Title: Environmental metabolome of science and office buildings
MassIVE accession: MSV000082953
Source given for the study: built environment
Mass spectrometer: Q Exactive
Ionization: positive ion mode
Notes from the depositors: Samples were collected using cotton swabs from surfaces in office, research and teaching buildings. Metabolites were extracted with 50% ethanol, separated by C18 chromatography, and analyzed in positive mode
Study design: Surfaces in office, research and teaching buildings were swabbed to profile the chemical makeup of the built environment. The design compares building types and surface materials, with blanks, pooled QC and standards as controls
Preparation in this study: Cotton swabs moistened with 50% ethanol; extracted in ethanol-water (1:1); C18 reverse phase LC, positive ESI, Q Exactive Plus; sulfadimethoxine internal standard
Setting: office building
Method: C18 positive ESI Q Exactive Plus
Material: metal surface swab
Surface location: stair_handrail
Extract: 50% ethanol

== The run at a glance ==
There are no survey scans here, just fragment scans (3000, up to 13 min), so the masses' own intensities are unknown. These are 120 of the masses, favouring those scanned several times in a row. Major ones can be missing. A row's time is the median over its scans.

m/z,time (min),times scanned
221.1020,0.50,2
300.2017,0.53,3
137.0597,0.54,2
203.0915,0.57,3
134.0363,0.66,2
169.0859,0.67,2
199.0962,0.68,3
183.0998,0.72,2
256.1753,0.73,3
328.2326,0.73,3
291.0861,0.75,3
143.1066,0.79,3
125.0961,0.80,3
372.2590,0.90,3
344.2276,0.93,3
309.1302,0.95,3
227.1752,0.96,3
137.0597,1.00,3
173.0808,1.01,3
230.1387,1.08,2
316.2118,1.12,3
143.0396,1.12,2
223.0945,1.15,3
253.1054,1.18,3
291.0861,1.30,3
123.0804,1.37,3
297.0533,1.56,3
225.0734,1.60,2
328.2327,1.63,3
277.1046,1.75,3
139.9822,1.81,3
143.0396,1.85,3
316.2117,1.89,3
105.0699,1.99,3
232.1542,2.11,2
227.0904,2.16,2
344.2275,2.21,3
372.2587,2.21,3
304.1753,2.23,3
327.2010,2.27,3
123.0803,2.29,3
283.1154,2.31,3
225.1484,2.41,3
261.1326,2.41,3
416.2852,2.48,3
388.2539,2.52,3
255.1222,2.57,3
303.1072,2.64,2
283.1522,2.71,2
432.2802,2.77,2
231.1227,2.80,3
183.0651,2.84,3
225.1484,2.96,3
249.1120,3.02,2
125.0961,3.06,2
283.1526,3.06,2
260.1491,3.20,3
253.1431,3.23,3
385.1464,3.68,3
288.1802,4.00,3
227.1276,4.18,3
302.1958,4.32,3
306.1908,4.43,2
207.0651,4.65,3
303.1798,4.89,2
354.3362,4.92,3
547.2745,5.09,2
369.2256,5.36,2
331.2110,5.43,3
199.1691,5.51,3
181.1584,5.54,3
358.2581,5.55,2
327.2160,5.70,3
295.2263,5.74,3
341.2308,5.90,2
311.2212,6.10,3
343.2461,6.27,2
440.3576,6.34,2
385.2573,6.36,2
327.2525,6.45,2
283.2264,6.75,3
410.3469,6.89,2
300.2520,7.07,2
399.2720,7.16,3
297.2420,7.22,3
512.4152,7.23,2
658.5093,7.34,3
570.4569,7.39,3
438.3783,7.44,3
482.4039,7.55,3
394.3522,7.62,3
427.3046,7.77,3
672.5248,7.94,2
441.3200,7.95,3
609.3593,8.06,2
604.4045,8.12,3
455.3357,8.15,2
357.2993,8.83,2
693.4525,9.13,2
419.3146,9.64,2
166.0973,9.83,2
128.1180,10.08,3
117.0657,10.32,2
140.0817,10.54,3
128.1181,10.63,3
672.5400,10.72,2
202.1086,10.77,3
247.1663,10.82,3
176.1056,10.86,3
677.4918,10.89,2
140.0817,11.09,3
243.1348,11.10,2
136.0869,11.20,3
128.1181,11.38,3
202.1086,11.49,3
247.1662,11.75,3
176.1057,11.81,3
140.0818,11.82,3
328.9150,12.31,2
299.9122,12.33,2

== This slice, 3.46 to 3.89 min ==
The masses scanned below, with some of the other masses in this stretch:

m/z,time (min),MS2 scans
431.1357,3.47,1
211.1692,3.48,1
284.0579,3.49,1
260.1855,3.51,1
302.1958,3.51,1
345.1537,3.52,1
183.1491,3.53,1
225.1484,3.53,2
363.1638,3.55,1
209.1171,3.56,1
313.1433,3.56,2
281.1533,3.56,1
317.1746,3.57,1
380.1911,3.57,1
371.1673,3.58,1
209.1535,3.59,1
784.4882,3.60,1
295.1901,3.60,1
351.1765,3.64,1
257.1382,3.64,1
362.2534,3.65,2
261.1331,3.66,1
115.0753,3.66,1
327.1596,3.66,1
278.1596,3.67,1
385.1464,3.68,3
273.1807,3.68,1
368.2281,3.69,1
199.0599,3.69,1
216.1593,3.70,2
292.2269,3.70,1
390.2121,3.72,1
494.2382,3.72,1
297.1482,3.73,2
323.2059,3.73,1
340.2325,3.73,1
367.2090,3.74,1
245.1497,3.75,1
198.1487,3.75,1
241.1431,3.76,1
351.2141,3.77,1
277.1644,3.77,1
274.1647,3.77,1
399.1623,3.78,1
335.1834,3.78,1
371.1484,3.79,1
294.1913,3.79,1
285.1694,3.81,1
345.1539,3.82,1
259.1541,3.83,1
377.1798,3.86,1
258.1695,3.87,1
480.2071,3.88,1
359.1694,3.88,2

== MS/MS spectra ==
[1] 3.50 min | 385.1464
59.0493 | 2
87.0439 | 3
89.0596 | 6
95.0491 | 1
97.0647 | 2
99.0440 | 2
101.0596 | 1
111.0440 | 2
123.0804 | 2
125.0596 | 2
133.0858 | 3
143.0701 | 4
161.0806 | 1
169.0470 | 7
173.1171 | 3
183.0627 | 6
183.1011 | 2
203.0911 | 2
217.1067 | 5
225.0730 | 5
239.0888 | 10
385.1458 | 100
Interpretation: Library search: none. No confident formula. Precursor loses C6H10O4 to 239.0888. Small ions: 173.1171 C9H17O3+, 161.0806 C7H13O4+, 143.0701 C7H11O3+, 133.0858 C6H13O3+, 125.0596 C7H9O2+, 123.0804 C8H11O+, 111.0440 C6H7O2+, 101.0596 C5H9O2+, 99.0440 C5H7O2+, 97.0647 C6H9O+, 95.0491 C6H7O+, 89.0596 C4H9O2+, 87.0439 C4H7O2+, 59.0493 C3H7O+. Often a marker: 133.0858 (polyethylene glycol unit), 89.0596 (polyethylene glycol unit); isomers are possible.

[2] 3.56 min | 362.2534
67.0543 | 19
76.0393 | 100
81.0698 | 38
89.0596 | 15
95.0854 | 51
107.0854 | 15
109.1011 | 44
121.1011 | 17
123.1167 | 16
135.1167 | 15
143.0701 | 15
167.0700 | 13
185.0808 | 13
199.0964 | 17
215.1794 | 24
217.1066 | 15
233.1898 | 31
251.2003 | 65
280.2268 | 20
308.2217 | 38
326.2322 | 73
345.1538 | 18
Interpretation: Likely formula C18H35NO6 ([M+H]+, ion C18H36NO6+). Class: Carboxylic acids and derivatives.
Possible structures for C18H35NO6 [M+H]+ (probability): O=C(O)CNC(=O)CCCCCCCC(O)C(O)CCCCCCO (in silico) 0.16 | none of these 0.84
Fragment ions: 67.0543 = C5H7+ | 76.0393 = C2H6NO2+ | 81.0698 = C6H9+ | 89.0596 = C4H9O2+ | 95.0854 = C7H11+ | 107.0854 = C8H11+ | 109.1011 = C8H13+ | 121.1011 = C9H13+ | 123.1167 = C9H15+ | 135.1167 = C10H15+ | 143.0701 = C7H11O3+ | 167.0700 = C9H11O3+ | 185.0808 = C9H13O4+ | 199.0964 = C10H15O4+ | 215.1794 = C16H23+ | 217.1066 = C10H17O5+ | 233.1898 = C16H25O+ | 251.2003 = C16H27O2+ | 280.2268 = C17H30NO2+ | 308.2217 = C18H30NO3+ | 326.2322 = C18H32NO4+

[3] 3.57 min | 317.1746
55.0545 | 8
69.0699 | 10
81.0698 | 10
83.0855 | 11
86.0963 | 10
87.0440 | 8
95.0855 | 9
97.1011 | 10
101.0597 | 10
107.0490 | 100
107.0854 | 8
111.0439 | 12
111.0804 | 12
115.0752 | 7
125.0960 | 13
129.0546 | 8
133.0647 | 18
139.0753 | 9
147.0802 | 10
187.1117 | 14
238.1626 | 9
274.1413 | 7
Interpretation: Likely formula C19H24O4 ([M+H]+, ion C19H25O4+).
Fragment ions: 55.0545 = C4H7+ | 69.0699 = C5H9+ | 81.0698 = C6H9+ | 83.0855 = C6H11+ | 87.0440 = C4H7O2+ | 95.0855 = C7H11+ | 97.1011 = C7H13+ | 101.0597 = C5H9O2+ | 107.0490 = C7H7O+ | 107.0854 = C8H11+ | 111.0439 = C6H7O2+ | 111.0804 = C7H11O+ | 115.0752 = C6H11O2+ | 125.0960 = C8H13O+ | 129.0546 = C6H9O3+ | 133.0647 = C9H9O+ | 139.0753 = C8H11O2+ | 147.0802 = C10H11O+ | 187.1117 = C13H15O+

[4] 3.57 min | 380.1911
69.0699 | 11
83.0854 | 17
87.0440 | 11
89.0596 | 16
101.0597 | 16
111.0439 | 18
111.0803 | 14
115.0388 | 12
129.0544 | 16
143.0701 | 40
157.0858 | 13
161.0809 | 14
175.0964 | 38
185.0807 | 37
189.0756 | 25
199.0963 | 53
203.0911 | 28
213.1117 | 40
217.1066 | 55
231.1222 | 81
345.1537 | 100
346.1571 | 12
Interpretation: Likely formula C16H26O9 ([M+NH4]+, ion C16H30NO9+).
Fragment ions: 69.0699 = C5H9+ | 83.0854 = C6H11+ | 87.0440 = C4H7O2+ | 89.0596 = C4H9O2+ | 101.0597 = C5H9O2+ | 111.0439 = C6H7O2+ | 111.0803 = C7H11O+ | 115.0388 = C5H7O3+ | 129.0544 = C6H9O3+ | 143.0701 = C7H11O3+ | 157.0858 = C8H13O3+ | 161.0809 = C7H13O4+ | 175.0964 = C8H15O4+ | 185.0807 = C9H13O4+ | 189.0756 = C8H13O5+ | 199.0963 = C10H15O4+ | 203.0911 = C9H15O5+ | 213.1117 = C11H17O4+ | 217.1066 = C10H17O5+ | 231.1222 = C11H19O5+ | 345.1537 = C16H25O8+

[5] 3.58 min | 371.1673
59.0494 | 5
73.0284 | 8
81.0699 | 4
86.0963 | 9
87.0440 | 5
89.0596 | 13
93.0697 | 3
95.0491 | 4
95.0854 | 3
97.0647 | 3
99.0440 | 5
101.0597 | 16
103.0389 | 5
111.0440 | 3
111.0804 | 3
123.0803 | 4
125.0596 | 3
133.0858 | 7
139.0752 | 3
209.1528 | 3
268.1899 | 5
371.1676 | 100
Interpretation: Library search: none. No confident formula. Small ions: 133.0858 C6H13O3+, 125.0596 C7H9O2+, 123.0803 C8H11O+, 111.0804 C7H11O+, 111.0440 C6H7O2+, 103.0389 C4H7O3+, 101.0597 C5H9O2+, 99.0440 C5H7O2+, 97.0647 C6H9O+, 95.0854 C7H11+, 95.0491 C6H7O+, 93.0697 C7H9+, 89.0596 C4H9O2+, 87.0440 C4H7O2+, 86.0963 C5H12N+, 81.0699 C6H9+, 73.0284 C3H5O2+, 59.0494 C3H7O+. Often a marker: 133.0858 (polyethylene glycol unit), 89.0596 (polyethylene glycol unit), 86.0963 (leucine or isoleucine immonium); isomers are possible.

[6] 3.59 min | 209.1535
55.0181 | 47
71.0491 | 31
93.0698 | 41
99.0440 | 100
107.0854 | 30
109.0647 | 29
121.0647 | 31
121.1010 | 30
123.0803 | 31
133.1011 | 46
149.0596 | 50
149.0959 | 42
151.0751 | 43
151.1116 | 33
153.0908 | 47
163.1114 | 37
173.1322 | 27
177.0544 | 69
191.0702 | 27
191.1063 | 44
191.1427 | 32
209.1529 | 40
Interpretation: The ion is C13H21O2+.
Fragment ions: 55.0181 = C3H3O+ | 71.0491 = C4H7O+ | 93.0698 = C7H9+ | 99.0440 = C5H7O2+ | 107.0854 = C8H11+ | 109.0647 = C7H9O+ | 121.0647 = C8H9O+ | 121.1010 = C9H13+ | 123.0803 = C8H11O+ | 133.1011 = C10H13+ | 149.0959 = C10H13O+ | 151.0751 = C9H11O2+ | 151.1116 = C10H15O+ | 153.0908 = C9H13O2+ | 163.1114 = C11H15O+ | 173.1322 = C13H17+ | 191.1427 = C13H19O+ | 209.1529 = C13H21O2+ (precursor)

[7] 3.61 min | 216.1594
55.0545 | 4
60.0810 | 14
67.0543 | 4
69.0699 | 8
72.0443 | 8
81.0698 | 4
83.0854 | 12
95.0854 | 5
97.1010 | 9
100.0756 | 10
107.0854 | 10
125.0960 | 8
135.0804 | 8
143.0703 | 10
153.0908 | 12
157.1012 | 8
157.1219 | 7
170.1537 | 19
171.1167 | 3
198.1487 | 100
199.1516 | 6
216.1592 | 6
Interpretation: Likely formula C11H21NO3 ([M+H]+, ion C11H22NO3+).
Possible structures for C11H21NO3 [M+H]+ (probability): CN(C)C(=O)CCCCCCCC(=O)O (in silico) 0.19 | Ala-C8:0, CCCCCCCC(=O)NC(C)C(=O)O 0.03 | none of these 0.78
Fragment ions: 55.0545 = C4H7+ | 60.0810 = C3H10N+ | 69.0699 = C5H9+ | 72.0443 = C3H6NO+ | 83.0854 = C6H11+ | 95.0854 = C7H11+ | 97.1010 = C7H13+ | 100.0756 = C5H10NO+ | 107.0854 = C8H11+ | 125.0960 = C8H13O+ | 135.0804 = C9H11O+ | 143.0703 = C7H11O3+ | 153.0908 = C9H13O2+ | 157.1219 = C9H17O2+ | 170.1537 = C10H20NO+ | 198.1487 = C11H20NO2+ | 216.1592 = C11H22NO3+ (precursor)

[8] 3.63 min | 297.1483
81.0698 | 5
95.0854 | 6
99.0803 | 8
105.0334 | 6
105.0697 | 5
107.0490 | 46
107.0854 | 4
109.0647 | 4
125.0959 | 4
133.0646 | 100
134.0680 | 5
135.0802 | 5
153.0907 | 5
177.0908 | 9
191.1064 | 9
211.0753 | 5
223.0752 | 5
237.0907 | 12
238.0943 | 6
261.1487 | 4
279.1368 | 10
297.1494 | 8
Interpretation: The ion is C19H21O3+.
Fragment ions: 81.0698 = C6H9+ | 95.0854 = C7H11+ | 99.0803 = C6H11O+ | 105.0334 = C7H5O+ | 105.0697 = C8H9+ | 107.0490 = C7H7O+ | 109.0647 = C7H9O+ | 125.0959 = C8H13O+ | 133.0646 = C9H9O+ | 135.0802 = C9H11O+ | 153.0907 = C9H13O2+ | 177.0908 = C11H13O2+ | 191.1064 = C12H15O2+ | 211.0753 = C14H11O2+ | 223.0752 = C15H11O2+ | 237.0907 = C16H13O2+ | 279.1368 = C19H19O2+ | 297.1494 = C19H21O3+ (precursor)

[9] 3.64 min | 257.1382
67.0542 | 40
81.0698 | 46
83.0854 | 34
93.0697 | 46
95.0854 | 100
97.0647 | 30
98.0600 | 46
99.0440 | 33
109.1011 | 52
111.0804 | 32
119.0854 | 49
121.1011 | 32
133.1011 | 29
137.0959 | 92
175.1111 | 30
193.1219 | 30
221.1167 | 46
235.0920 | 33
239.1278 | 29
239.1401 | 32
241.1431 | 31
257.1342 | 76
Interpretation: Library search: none. No confident formula. Precursor loses 2 H2O to 221.1167, CH2O2 + H2O to 193.1219, C6H10O4 to 111.0804, C6H10O5 to 95.0854. Small ions: 137.0959 C9H13O+, 133.1011 C10H13+, 121.1011 C9H13+, 119.0854 C9H11+, 111.0804 C7H11O+, 109.1011 C8H13+, 99.0440 C5H7O2+, 98.0600 C5H8NO+, 97.0647 C6H9O+, 95.0854 C7H11+, 93.0697 C7H9+, 83.0854 C6H11+, 81.0698 C6H9+, 67.0542 C5H7+.

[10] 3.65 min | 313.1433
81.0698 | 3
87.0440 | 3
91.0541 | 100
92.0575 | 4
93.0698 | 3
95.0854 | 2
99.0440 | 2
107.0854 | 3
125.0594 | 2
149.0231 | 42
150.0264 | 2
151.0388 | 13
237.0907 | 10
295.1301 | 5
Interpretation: The ion is C19H21O4+. Class: Benzene and substituted derivatives.
Fragment ions: 91.0541 = C7H7+ | 149.0231 = C8H5O3+ | 151.0388 = C8H7O3+ | 237.0907 = C16H13O2+

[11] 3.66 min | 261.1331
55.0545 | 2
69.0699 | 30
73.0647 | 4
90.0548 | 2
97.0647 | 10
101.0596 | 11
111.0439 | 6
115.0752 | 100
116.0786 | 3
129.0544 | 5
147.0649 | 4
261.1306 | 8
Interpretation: Likely formula C12H20O6 ([M+H]+, ion C12H21O6+).
Possible structures for C12H20O6 [M+H]+ (probability): 6-(5-carboxypentoxy)-6-oxohexanoic acid, O=C(O)CCCCCOC(=O)CCCCC(=O)O 0.14 | none of these 0.86
Fragment ions: 69.0699 = C5H9+ | 73.0647 = C4H9O+ | 97.0647 = C6H9O+ | 101.0596 = C5H9O2+ | 111.0439 = C6H7O2+ | 115.0752 = C6H11O2+ | 129.0544 = C6H9O3+ | 261.1306 = C12H21O6+ (precursor)

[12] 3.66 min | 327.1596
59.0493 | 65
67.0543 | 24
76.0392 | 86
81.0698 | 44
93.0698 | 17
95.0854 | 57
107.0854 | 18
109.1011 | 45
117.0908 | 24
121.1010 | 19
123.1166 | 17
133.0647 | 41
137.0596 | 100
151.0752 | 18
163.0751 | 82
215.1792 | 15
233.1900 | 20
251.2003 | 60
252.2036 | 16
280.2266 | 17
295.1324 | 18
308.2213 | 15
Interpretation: Best ion formula, uncertain: C20H23O4+. This scan alone may not settle the call.
Possible structures for C20H26O6 [M+H-2H2O]+ (probability): Secoisolariciresinol, COc1cc(CC(CO)C(CO)Cc2ccc(O)c(OC)c2)ccc1O 0.26 | none of these 0.74
Fragment ions: 59.0493 = C3H7O+ | 67.0543 = C5H7+ | 81.0698 = C6H9+ | 93.0698 = C7H9+ | 95.0854 = C7H11+ | 107.0854 = C8H11+ | 109.1011 = C8H13+ | 117.0908 = C6H13O2+ | 121.1010 = C9H13+ | 123.1166 = C9H15+ | 133.0647 = C9H9O+ | 137.0596 = C8H9O2+ | 151.0752 = C9H11O2+ | 163.0751 = C10H11O2+ | 295.1324 = C19H19O3+

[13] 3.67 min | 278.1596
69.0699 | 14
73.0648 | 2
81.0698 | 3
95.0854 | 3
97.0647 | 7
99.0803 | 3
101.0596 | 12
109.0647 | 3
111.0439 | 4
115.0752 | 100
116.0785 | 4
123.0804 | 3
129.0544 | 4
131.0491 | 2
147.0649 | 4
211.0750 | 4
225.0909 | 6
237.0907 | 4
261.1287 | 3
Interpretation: Appears at about the same time as scan 11, and the two masses fit one molecule, C12H20O6, as [M+H]+ there and [M+NH4]+ here. So this ion is probably C12H24NO6+.
Possible structures for C12H20O6 [M+NH4]+ (probability): 6-(5-carboxypentoxy)-6-oxohexanoic acid, O=C(O)CCCCCOC(=O)CCCCC(=O)O 0.21 | 2-hydroxy-2-(3-hydroxypentyl)-1,3-dioxonane-4,9-dione, CCC(O)CCC1(O)OC(=O)CCCCC(=O)O1 0.05 | 2-hydroxy-2-(5-hydroxypentan-2-yl)-1,3-dioxonane-4,9-dione, CC(CCCO)C1(O)OC(=O)CCCCC(=O)O1 0.03 | none of these 0.71
Fragment ions: 69.0699 = C5H9+ | 97.0647 = C6H9O+ | 101.0596 = C5H9O2+ | 115.0752 = C6H11O2+ | 129.0544 = C6H9O3+

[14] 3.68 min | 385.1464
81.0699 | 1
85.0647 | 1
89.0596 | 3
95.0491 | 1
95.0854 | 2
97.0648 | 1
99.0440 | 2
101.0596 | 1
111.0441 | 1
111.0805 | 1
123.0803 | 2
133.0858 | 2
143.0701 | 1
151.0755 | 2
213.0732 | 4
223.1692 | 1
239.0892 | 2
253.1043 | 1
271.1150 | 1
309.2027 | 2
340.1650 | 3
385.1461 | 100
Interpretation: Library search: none. No confident formula. Precursor loses C5H8O4 to 253.1043, C6H10O4 to 239.0892. Small ions: 151.0755 C9H11O2+, 143.0701 C7H11O3+, 133.0858 C6H13O3+, 123.0803 C8H11O+, 111.0805 C7H11O+, 111.0441 C6H7O2+, 101.0596 C5H9O2+, 99.0440 C5H7O2+, 97.0648 C6H9O+, 95.0854 C7H11+, 95.0491 C6H7O+, 89.0596 C4H9O2+, 85.0647 C5H9O+, 81.0699 C6H9+. Often a marker: 133.0858 (polyethylene glycol unit), 89.0596 (polyethylene glycol unit); isomers are possible.

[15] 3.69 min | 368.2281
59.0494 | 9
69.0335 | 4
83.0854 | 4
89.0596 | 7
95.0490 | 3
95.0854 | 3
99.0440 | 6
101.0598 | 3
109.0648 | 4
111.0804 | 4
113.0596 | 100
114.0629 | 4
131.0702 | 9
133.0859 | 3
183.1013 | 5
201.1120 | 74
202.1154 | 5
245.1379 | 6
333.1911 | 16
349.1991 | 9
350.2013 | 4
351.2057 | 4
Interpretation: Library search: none. Ranked ion formulas (unconfirmed): C16H34NO8+ 0.40. Precursor loses H2O + NH3 to 333.1911. Small ions: 131.0702 C6H11O3+, 113.0596 C6H9O2+, 99.0440 C5H7O2+, 89.0596 C4H9O2+, 59.0494 C3H7O+.

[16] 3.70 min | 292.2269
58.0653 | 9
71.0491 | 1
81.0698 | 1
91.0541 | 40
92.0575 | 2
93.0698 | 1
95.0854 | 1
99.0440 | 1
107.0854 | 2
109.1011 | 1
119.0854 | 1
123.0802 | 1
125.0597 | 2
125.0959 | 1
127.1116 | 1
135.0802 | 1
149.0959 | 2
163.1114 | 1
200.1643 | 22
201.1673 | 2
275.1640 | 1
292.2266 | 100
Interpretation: Likely formula C18H30NO2 ([M]+, ion C18H30NO2+).
Possible structures for C18H30NO2 [M]+ (probability): C[N+](C)(CCCCCCCCC(=O)O)Cc1ccccc1 (in silico) 0.21 | none of these 0.79
Fragment ions: 58.0653 = C3H8N+ | 91.0541 = C7H7+ | 107.0854 = C8H11+ | 149.0959 = C10H13O+ | 200.1643 = C11H22NO2+ | 292.2266 = C18H30NO2+ (precursor)

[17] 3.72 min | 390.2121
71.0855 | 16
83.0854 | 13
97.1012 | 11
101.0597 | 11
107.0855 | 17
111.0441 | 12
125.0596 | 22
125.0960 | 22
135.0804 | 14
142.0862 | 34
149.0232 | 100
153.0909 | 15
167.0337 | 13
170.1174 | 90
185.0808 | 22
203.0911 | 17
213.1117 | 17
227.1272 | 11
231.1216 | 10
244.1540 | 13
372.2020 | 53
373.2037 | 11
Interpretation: Best ion formula, uncertain: C18H32NO8+.
Fragment ions: 71.0855 = C5H11+ | 83.0854 = C6H11+ | 97.1012 = C7H13+ | 101.0597 = C5H9O2+ | 107.0855 = C8H11+ | 111.0441 = C6H7O2+ | 125.0596 = C7H9O2+ | 125.0960 = C8H13O+ | 135.0804 = C9H11O+ | 142.0862 = C7H12NO2+ | 149.0232 = C8H5O3+ | 153.0909 = C9H13O2+ | 167.0337 = C8H7O4+ | 170.1174 = C9H16NO2+ | 185.0808 = C9H13O4+ | 203.0911 = C9H15O5+ | 213.1117 = C11H17O4+ | 227.1272 = C12H19O4+ | 231.1216 = C11H19O5+ | 244.1540 = C12H22NO4+ | 372.2020 = C18H30NO7+

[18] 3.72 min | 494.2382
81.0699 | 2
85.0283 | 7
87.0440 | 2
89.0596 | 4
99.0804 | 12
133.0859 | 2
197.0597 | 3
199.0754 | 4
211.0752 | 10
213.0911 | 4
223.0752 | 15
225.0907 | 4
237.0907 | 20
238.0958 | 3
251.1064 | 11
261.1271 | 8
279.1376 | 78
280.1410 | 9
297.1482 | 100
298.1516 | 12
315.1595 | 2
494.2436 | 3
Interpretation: Likely formula C25H32O9 ([M+NH4]+, ion C25H36NO9+).
Fragment ions: 85.0283 = C4H5O2+ | 89.0596 = C4H9O2+ | 99.0804 = C6H11O+ | 211.0752 = C14H11O2+ | 213.0911 = C14H13O2+ | 223.0752 = C15H11O2+ | 225.0907 = C15H13O2+ | 237.0907 = C16H13O2+ | 251.1064 = C17H15O2+ | 261.1271 = C19H17O+ | 297.1482 = C19H21O3+ | 494.2436 = C25H36NO9+ (precursor)

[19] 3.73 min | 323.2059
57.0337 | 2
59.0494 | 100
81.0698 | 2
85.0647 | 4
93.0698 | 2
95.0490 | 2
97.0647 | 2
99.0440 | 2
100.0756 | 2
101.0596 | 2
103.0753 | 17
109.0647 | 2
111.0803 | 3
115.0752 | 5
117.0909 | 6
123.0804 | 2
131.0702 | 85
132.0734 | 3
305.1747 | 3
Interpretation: Level 3: related to the [M+H]+ ion of PPG (5), CC(O)COC(C)COC(C)COC(C)COC(C)CO, with +O -H2 (+13.9793 Da). (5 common, 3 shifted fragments) That gives C15H30O7 ([M+H]+). The scaffold is a hypothesis.
Fragment ions: 57.0337 = C3H5O+ | 59.0494 = C3H7O+ | 115.0752 = C6H11O2+ | 117.0909 = C6H13O2+ | 131.0702 = C6H11O3+

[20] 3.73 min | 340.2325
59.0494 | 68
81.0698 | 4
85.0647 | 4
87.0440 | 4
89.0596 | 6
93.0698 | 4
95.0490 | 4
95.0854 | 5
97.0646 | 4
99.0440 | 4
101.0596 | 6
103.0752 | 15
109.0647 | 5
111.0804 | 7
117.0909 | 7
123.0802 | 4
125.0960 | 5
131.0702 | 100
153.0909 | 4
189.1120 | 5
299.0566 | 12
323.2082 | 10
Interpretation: Comes out with scan 19, and the two masses fit one molecule, C15H30O7, as [M+H]+ there and [M+NH4]+ here. The ion is then C15H34NO7+.
Possible structures for C15H30O7 [M+NH4]+ (probability): CC(O)COC(C)COC(C)COC(C)COC(C)C(=O)O (in silico) 0.17 | none of these 0.83
Fragment ions: 59.0494 = C3H7O+ | 81.0698 = C6H9+ | 85.0647 = C5H9O+ | 87.0440 = C4H7O2+ | 89.0596 = C4H9O2+ | 95.0490 = C6H7O+ | 95.0854 = C7H11+ | 97.0646 = C6H9O+ | 99.0440 = C5H7O2+ | 101.0596 = C5H9O2+ | 103.0752 = C5H11O2+ | 109.0647 = C7H9O+ | 111.0804 = C7H11O+ | 117.0909 = C6H13O2+ | 123.0802 = C8H11O+ | 125.0960 = C8H13O+ | 131.0702 = C6H11O3+ | 153.0909 = C9H13O2+

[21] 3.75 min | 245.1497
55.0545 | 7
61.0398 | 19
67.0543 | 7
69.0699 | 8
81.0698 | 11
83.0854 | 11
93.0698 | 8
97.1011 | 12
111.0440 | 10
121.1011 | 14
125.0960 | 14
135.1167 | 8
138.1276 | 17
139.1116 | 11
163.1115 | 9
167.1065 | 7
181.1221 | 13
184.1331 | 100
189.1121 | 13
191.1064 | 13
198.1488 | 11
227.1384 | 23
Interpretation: [M+H]+ of C11H20N2O4; best candidate, uncertain: 10-(carbamoylamino)-10-oxodecanoic acid, NC(=O)NC(=O)CCCCCCCCC(=O)O.
Possible structures for C11H20N2O4 [M+H]+ (probability): 10-(carbamoylamino)-10-oxodecanoic acid, NC(=O)NC(=O)CCCCCCCCC(=O)O 0.65 | none of these 0.35
Fragment ions: 55.0545 = C4H7+ | 67.0543 = C5H7+ | 69.0699 = C5H9+ | 81.0698 = C6H9+ | 83.0854 = C6H11+ | 93.0698 = C7H9+ | 97.1011 = C7H13+ | 111.0440 = C6H7O2+ | 121.1011 = C9H13+ | 125.0960 = C8H13O+ | 135.1167 = C10H15+ | 138.1276 = C9H16N+ | 139.1116 = C9H15O+ | 167.1065 = C10H15O2+ | 184.1331 = C10H18NO2+ | 189.1121 = C9H17O4+ | 227.1384 = C11H19N2O3+

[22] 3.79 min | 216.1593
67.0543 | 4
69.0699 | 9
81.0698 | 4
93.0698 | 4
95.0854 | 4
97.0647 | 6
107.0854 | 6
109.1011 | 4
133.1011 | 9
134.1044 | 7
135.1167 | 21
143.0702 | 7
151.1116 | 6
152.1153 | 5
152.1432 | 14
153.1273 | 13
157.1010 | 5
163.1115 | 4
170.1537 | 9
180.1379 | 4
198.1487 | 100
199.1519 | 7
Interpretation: Likely formula C11H21NO3 ([M+H]+, ion C11H22NO3+).
Possible structures for C11H21NO3 [M+H]+ (probability): 11-amino-11-oxoundecanoic acid, NC(=O)CCCCCCCCCC(=O)O (in silico) 0.19 | 11-amino-2-oxoundecanoic acid, NCCCCCCCCCC(=O)C(=O)O 0.03 | none of these 0.78
Fragment ions: 69.0699 = C5H9+ | 81.0698 = C6H9+ | 97.0647 = C6H9O+ | 107.0854 = C8H11+ | 133.1011 = C10H13+ | 135.1167 = C10H15+ | 143.0702 = C7H11O3+ | 151.1116 = C10H15O+ | 152.1432 = C10H18N+ | 153.1273 = C10H17O+ | 170.1537 = C10H20NO+ | 198.1487 = C11H20NO2+

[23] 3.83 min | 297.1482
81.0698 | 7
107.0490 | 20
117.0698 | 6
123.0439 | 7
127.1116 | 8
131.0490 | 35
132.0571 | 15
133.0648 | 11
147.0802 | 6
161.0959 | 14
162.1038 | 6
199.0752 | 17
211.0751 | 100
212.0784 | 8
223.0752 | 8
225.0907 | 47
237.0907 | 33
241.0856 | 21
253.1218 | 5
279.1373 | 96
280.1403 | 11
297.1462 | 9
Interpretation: The ion is C19H21O3+.
Fragment ions: 81.0698 = C6H9+ | 107.0490 = C7H7O+ | 117.0698 = C9H9+ | 123.0439 = C7H7O2+ | 127.1116 = C8H15O+ | 131.0490 = C9H7O+ | 132.0571 = C9H8O+• | 133.0648 = C9H9O+ | 147.0802 = C10H11O+ | 161.0959 = C11H13O+ | 199.0752 = C13H11O2+ | 211.0751 = C14H11O2+ | 223.0752 = C15H11O2+ | 225.0907 = C15H13O2+ | 237.0907 = C16H13O2+ | 241.0856 = C15H13O3+ | 253.1218 = C17H17O2+ | 279.1373 = C19H19O2+ | 297.1462 = C19H21O3+ (precursor)

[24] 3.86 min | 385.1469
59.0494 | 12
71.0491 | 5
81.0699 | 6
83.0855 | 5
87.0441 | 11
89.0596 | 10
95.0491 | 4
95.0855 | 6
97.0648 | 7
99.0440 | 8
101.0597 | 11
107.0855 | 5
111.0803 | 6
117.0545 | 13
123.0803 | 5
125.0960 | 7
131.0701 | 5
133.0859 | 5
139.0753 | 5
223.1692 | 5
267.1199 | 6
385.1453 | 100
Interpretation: Likely formula C16H26O9 ([M+Na]+, ion C16H26NaO9+). This scan alone may not settle the call.
Fragment ions: 59.0494 = C3H7O+ | 71.0491 = C4H7O+ | 81.0699 = C6H9+ | 83.0855 = C6H11+ | 87.0441 = C4H7O2+ | 89.0596 = C4H9O2+ | 95.0491 = C6H7O+ | 95.0855 = C7H11+ | 97.0648 = C6H9O+ | 99.0440 = C5H7O2+ | 101.0597 = C5H9O2+ | 107.0855 = C8H11+ | 111.0803 = C7H11O+ | 117.0545 = C5H9O3+ | 123.0803 = C8H11O+ | 125.0960 = C8H13O+ | 131.0701 = C6H11O3+ | 133.0859 = C6H13O3+ | 139.0753 = C8H11O2+ | 223.1692 = C14H23O2+ | 267.1199 = C12H20NaO5+ | 385.1453 = C16H26NaO9+ (precursor)

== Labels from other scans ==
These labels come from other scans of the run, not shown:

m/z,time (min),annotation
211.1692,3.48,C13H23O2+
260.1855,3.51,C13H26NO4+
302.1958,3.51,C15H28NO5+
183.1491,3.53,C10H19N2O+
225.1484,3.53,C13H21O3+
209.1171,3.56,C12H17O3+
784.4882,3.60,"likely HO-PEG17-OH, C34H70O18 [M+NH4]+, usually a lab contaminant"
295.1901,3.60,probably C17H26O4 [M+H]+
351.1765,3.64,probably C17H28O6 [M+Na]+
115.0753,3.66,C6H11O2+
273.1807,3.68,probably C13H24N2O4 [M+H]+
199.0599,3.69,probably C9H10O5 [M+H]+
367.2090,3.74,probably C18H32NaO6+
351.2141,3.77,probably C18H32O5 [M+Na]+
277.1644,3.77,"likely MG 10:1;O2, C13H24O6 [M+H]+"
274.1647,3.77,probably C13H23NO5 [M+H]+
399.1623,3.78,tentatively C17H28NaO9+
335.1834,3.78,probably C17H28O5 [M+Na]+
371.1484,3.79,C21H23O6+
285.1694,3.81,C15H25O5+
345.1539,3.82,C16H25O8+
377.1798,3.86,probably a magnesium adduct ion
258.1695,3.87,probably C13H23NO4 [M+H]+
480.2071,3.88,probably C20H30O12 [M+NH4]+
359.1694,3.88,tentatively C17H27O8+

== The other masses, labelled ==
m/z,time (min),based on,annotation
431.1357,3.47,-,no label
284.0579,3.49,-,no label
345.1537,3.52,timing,probably [M+H-H2O]+ of the molecule that gives 380.1911 (C16H26O9)
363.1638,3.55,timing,probably [M+H]+ of the molecule that gives 380.1911 (C16H26O9)
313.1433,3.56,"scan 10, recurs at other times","C19H21O4+ (perhaps background, or a peak's tail)"
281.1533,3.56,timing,probably [M+H-2H2O]+ of the molecule that gives 317.1746 (C19H24O4)
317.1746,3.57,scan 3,probably C19H24O4 [M+H]+
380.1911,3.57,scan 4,probably C16H26O9 [M+NH4]+
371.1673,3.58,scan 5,no label
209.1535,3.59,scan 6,C13H21O2+
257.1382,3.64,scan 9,no label
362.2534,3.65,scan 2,probably C18H35NO6 [M+H]+
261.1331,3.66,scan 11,probably C12H20O6 [M+H]+
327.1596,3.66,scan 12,tentatively C20H23O4+
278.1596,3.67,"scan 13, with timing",probably [M+NH4]+ of the molecule that gives 261.1331 (C12H20O6)
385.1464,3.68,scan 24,probably C16H26O9 [M+Na]+
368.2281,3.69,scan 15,no label
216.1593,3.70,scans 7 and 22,probably C11H21NO3 [M+H]+
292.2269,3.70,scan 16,probably C18H30NO2 [M]+
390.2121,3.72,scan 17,tentatively C18H32NO8+
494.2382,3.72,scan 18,probably C25H32O9 [M+NH4]+
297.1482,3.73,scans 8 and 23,C19H21O3+
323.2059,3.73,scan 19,probably C15H30O7 [M+H]+
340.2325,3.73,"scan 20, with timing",probably [M+NH4]+ of the molecule that gives 323.2059 (C15H30O7)
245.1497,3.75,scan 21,"tentatively 10-(carbamoylamino)-10-oxodecanoic acid, C11H20N2O4 [M+H]+"
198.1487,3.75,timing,probably [M+H-H2O]+ of the molecule that gives 216.1593 (C11H21NO3)
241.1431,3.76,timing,probably [M+H-2H2O]+ of the molecule that gives 277.1644 (likely MG 10:1;O2)
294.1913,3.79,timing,probably [M+NH4]+ of the molecule that gives 277.1644 (likely MG 10:1;O2)
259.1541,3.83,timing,probably [M+H-H2O]+ of the molecule that gives 277.1644 (likely MG 10:1;O2)

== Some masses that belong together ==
- At 3.57 min, 2 masses probably come from one molecule, C19H24O4: 317.1746 [M+H]+ and 281.1533 [M+H-2H2O]+.
- At 3.57 min, 3 masses probably come from one molecule, C16H26O9: 380.1911 [M+NH4]+, 363.1638 [M+H]+ and 345.1537 [M+H-H2O]+.
- At 3.66 min, 2 masses probably come from one molecule, C12H20O6: 261.1331 [M+H]+ and 278.1596 [M+NH4]+.
- At 3.70 min, 2 masses probably come from one molecule, C11H21NO3: 216.1593 [M+H]+ and 198.1487 [M+H-H2O]+.
- At 3.73 min, 2 masses probably come from one molecule, C15H30O7: 323.2059 [M+H]+ and 340.2325 [M+NH4]+.
- At 3.77 min, 4 masses probably come from one molecule, likely MG 10:1;O2 (C13H24O6): 277.1644 [M+H]+, 294.1913 [M+NH4]+, 259.1541 [M+H-H2O]+ and 241.1431 [M+H-2H2O]+.